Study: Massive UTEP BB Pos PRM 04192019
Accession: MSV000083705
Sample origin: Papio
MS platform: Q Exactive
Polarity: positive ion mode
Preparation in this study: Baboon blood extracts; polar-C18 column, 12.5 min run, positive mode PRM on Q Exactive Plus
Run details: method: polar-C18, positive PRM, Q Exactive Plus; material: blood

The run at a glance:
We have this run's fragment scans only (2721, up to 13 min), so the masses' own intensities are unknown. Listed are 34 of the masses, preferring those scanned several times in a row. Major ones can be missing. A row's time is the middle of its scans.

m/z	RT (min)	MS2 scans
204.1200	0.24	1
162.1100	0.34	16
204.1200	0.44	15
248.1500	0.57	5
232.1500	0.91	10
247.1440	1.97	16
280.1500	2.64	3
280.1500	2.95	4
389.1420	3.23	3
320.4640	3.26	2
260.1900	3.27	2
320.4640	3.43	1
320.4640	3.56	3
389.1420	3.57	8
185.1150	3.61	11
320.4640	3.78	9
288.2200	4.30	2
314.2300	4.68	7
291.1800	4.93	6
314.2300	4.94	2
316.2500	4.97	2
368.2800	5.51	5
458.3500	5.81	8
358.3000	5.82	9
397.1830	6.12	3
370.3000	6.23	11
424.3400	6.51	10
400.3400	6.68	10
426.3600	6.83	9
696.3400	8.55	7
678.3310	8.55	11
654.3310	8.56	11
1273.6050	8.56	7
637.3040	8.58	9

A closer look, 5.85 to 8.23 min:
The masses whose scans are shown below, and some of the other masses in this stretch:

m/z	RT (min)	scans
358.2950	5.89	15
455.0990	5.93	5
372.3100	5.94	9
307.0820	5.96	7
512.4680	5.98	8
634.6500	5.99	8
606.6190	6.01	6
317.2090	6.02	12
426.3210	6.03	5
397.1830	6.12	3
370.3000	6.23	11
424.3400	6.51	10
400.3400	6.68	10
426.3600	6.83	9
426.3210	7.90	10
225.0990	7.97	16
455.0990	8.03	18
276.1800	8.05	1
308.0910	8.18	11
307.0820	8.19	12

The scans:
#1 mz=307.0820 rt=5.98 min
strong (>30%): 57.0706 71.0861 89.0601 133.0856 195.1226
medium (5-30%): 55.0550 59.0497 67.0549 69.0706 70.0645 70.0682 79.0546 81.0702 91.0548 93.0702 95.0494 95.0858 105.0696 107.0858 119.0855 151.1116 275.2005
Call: Small ions: 107.0858 C8H11+, 95.0858 C7H11+, 93.0702 C7H9+, 91.0548 C7H7+, 89.0601 C4H9O2+, 81.0702 C6H9+, 79.0546 C6H7+, 71.0861 C5H11+, 70.0645 C4H8N+, 69.0706 C5H9+, 67.0549 C5H7+, 59.0497 C3H7O+, 57.0706 C4H9+, 55.0550 C4H7+. Possible markers: 89.0601 (polyethylene glycol unit).

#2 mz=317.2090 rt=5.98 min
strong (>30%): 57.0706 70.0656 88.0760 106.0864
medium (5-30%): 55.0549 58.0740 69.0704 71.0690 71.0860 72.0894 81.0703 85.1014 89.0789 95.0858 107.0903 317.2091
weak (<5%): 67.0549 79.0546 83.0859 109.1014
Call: Small ions: 106.0864 C4H12NO2+, 95.0858 C7H11+, 88.0760 C4H10NO+, 85.1014 C6H13+, 81.0703 C6H9+, 71.0860 C5H11+, 70.0656 C4H8N+, 69.0704 C5H9+, 57.0706 C4H9+, 55.0549 C4H7+. Possible markers: 70.0656 (proline immonium).

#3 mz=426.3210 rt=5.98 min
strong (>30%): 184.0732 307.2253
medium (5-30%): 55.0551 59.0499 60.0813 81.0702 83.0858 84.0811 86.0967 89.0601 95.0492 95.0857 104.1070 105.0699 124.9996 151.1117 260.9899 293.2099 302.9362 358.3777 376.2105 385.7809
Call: Small ions: 104.1070 C5H14NO+, 95.0857 C7H11+, 89.0601 C4H9O2+, 86.0967 C5H12N+, 84.0811 C5H10N+, 83.0858 C6H11+, 81.0702 C6H9+, 60.0813 C3H10N+, 59.0499 C3H7O+, 55.0551 C4H7+. Possible markers: 104.1070 (choline).

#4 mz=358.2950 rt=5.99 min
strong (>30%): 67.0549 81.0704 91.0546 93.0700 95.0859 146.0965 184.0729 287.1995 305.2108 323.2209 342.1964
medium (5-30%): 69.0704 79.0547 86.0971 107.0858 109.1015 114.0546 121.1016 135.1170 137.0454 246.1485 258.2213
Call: Small ions: 135.1170 C10H15+, 121.1016 C9H13+, 109.1015 C8H13+, 107.0858 C8H11+, 95.0859 C7H11+, 93.0700 C7H9+, 91.0546 C7H7+, 86.0971 C5H12N+, 81.0704 C6H9+, 79.0547 C6H7+, 69.0704 C5H9+, 67.0549 C5H7+. Possible markers: 91.0546 (benzyl or tropylium).

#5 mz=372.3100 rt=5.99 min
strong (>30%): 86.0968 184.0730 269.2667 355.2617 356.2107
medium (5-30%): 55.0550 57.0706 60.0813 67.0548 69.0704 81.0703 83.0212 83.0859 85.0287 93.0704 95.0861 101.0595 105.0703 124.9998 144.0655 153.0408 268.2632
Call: Small ions: 105.0703 C8H9+, 95.0861 C7H11+, 93.0704 C7H9+, 86.0968 C5H12N+, 85.0287 C4H5O2+, 83.0859 C6H11+, 81.0703 C6H9+, 69.0704 C5H9+, 67.0548 C5H7+, 60.0813 C3H10N+, 57.0706 C4H9+, 55.0550 C4H7+.

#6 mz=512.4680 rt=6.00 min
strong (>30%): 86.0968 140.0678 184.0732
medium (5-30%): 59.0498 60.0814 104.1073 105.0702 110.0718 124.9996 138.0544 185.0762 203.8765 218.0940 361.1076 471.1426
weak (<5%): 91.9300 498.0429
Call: Small ions: 105.0702 C8H9+, 104.1073 C5H14NO+, 86.0968 C5H12N+, 60.0814 C3H10N+, 59.0498 C3H7O+. Possible markers: 104.1073 (choline).

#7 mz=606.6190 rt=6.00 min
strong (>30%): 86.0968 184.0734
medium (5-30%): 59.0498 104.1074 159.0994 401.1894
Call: Small ions: 104.1074 C5H14NO+, 86.0968 C5H12N+, 59.0498 C3H7O+.

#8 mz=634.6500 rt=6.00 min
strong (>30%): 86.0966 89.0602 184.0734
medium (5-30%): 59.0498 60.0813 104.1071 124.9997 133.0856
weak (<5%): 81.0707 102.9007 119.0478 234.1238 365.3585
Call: Small ions: 104.1071 C5H14NO+, 89.0602 C4H9O2+, 86.0966 C5H12N+, 60.0813 C3H10N+, 59.0498 C3H7O+. Possible markers: 104.1071 (choline), 89.0602 (polyethylene glycol unit).

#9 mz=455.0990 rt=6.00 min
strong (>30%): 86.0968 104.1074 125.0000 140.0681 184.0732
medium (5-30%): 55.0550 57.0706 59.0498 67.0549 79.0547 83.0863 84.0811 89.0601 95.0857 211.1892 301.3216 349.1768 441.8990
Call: Small ions: 104.1074 C5H14NO+, 95.0857 C7H11+, 89.0601 C4H9O2+, 86.0968 C5H12N+, 84.0811 C5H10N+, 83.0863 C6H11+, 79.0547 C6H7+, 67.0549 C5H7+, 59.0498 C3H7O+, 57.0706 C4H9+, 55.0550 C4H7+. Possible markers: 104.1074 (choline), 89.0601 (polyethylene glycol unit). Candidate ion formulas, none certain: C17H20N4O9P+, score 0.08.

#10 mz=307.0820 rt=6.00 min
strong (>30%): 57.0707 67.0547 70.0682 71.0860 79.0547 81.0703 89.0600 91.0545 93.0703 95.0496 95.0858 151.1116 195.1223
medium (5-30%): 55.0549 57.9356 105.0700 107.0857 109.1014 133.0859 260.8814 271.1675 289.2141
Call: Tentative composition C15H15O7+. The call may need more than this one scan.
Assigned peaks: 55.0549 C4H7+; 57.0707 C4H9+; 67.0547 C5H7+; 79.0547 C6H7+; 81.0703 C6H9+; 89.0600 C4H9O2+; 91.0545 C7H7+; 93.0703 C7H9+; 95.0496 C6H7O+; 95.0858 C7H11+; 105.0700 C8H9+; 107.0857 C8H11+ (C7H4O7 lost)

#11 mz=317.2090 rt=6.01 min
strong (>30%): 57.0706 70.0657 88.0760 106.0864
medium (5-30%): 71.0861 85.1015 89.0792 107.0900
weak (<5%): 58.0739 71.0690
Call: Small ions: 106.0864 C4H12NO2+, 88.0760 C4H10NO+, 85.1015 C6H13+, 71.0861 C5H11+, 70.0657 C4H8N+, 57.0706 C4H9+. Possible markers: 70.0657 (proline immonium).

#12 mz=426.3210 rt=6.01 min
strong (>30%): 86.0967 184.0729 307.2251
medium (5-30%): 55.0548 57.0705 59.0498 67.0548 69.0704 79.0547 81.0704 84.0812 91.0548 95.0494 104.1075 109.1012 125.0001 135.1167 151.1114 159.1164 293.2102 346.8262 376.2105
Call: Small ions: 109.1012 C8H13+, 104.1075 C5H14NO+, 91.0548 C7H7+, 86.0967 C5H12N+, 84.0812 C5H10N+, 81.0704 C6H9+, 79.0547 C6H7+, 69.0704 C5H9+, 67.0548 C5H7+, 59.0498 C3H7O+, 57.0705 C4H9+, 55.0548 C4H7+.

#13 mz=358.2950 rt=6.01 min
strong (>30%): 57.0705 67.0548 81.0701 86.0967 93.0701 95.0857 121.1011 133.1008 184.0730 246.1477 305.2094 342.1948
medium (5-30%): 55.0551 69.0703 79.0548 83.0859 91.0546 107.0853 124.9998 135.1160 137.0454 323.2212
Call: Small ions: 95.0857 C7H11+, 93.0701 C7H9+, 91.0546 C7H7+, 86.0967 C5H12N+, 83.0859 C6H11+, 81.0701 C6H9+, 79.0548 C6H7+, 69.0703 C5H9+, 67.0548 C5H7+, 57.0705 C4H9+, 55.0551 C4H7+. Possible markers: 91.0546 (benzyl or tropylium).

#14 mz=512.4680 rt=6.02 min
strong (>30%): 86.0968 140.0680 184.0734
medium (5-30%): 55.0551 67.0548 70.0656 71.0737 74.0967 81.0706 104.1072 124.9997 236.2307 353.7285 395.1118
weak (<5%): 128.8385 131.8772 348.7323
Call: Small ions: 104.1072 C5H14NO+, 86.0968 C5H12N+, 81.0706 C6H9+, 74.0967 C4H12N+, 70.0656 C4H8N+, 67.0548 C5H7+, 55.0551 C4H7+. Possible markers: 104.1072 (choline).

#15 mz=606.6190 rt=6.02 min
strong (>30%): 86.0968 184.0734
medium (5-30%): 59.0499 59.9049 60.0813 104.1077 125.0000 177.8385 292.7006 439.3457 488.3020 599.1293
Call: Small ions: 104.1077 C5H14NO+, 86.0968 C5H12N+, 60.0813 C3H10N+, 59.0499 C3H7O+. Possible markers: 104.1077 (choline).

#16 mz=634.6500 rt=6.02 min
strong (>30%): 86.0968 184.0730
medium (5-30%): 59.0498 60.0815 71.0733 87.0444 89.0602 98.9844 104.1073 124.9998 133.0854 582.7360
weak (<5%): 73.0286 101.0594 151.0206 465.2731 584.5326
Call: Small ions: 104.1073 C5H14NO+, 89.0602 C4H9O2+, 87.0444 C4H7O2+, 86.0968 C5H12N+, 60.0815 C3H10N+, 59.0498 C3H7O+. Possible markers: 89.0602 (polyethylene glycol unit).

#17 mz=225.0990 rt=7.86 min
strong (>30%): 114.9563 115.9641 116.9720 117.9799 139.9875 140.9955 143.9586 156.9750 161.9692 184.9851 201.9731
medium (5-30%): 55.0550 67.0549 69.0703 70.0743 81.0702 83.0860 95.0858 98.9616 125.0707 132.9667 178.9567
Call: Likely inorganic or metal-containing ion. This scan alone may not settle the call.

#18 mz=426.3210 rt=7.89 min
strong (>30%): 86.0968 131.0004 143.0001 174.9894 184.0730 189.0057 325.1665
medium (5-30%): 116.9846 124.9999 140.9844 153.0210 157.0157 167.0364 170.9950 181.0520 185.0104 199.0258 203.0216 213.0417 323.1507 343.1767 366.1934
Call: Small ions: 86.0968 C5H12N+.

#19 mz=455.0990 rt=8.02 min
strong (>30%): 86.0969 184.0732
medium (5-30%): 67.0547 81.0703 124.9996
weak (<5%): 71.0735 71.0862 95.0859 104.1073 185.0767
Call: Small ions: 86.0969 C5H12N+, 81.0703 C6H9+, 67.0547 C5H7+.

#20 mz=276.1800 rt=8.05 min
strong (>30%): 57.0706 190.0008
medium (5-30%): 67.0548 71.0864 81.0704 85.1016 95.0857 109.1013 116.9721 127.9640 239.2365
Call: Tentative composition C13H26NO5+. This scan alone may not settle the call. Much of the strong signal is not assigned to this ion.

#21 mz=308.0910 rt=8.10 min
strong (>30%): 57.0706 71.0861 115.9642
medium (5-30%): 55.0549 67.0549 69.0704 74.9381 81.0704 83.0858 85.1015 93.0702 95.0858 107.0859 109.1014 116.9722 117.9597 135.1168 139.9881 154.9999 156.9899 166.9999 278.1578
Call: Small ions: 109.1014 C8H13+, 107.0859 C8H11+, 95.0858 C7H11+, 93.0702 C7H9+, 85.1015 C6H13+, 83.0858 C6H11+, 81.0704 C6H9+, 71.0861 C5H11+, 69.0704 C5H9+, 67.0549 C5H7+, 57.0706 C4H9+, 55.0549 C4H7+.

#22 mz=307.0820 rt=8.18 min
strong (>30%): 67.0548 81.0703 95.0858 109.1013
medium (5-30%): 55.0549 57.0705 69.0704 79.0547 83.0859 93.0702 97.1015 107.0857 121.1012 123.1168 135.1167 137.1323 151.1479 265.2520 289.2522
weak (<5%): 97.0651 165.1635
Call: Candidate ion formulas, none certain: C15H15O7+, score 0.63. Assuming C15H15O7+: peaks explained: 107.0857 C8H11+, 97.0651 C6H9O+, 95.0858 C7H11+, 93.0702 C7H9+, 81.0703 C6H9+, 79.0547 C6H7+, 69.0704 C5H9+, 67.0548 C5H7+, 57.0705 C4H9+, 55.0549 C4H7+.

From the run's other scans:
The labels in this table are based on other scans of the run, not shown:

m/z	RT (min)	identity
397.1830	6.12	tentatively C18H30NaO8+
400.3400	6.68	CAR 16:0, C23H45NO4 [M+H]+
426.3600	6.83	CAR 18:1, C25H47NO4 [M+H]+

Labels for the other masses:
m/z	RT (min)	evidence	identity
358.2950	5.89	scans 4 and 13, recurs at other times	not assigned (perhaps background, or a peak's tail)
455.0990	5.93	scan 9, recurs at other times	not assigned (perhaps background, or a peak's tail)
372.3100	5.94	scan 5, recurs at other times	not assigned (perhaps background, or a peak's tail)
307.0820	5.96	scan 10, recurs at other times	tentatively C15H15O7+ (perhaps background, or a peak's tail)
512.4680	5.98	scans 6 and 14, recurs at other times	not assigned (perhaps background, or a peak's tail)
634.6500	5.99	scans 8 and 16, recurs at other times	not assigned (perhaps background, or a peak's tail)
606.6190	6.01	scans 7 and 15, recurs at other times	not assigned (perhaps background, or a peak's tail)
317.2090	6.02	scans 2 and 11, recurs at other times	not assigned (perhaps background, or a peak's tail)
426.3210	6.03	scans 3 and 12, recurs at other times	not assigned (perhaps background, or a peak's tail)
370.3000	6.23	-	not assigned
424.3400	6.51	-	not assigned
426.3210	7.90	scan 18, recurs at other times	not assigned (perhaps background, or a peak's tail)
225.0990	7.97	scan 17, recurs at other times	probably an inorganic or metal-containing ion (perhaps background, or a peak's tail)
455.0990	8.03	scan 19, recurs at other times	not assigned (perhaps background, or a peak's tail)
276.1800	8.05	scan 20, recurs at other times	tentatively C13H26NO5+ (the spectrum may be mixed) (perhaps background, or a peak's tail)
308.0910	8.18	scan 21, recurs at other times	not assigned (perhaps background, or a peak's tail)
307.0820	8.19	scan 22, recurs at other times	not assigned (perhaps background, or a peak's tail)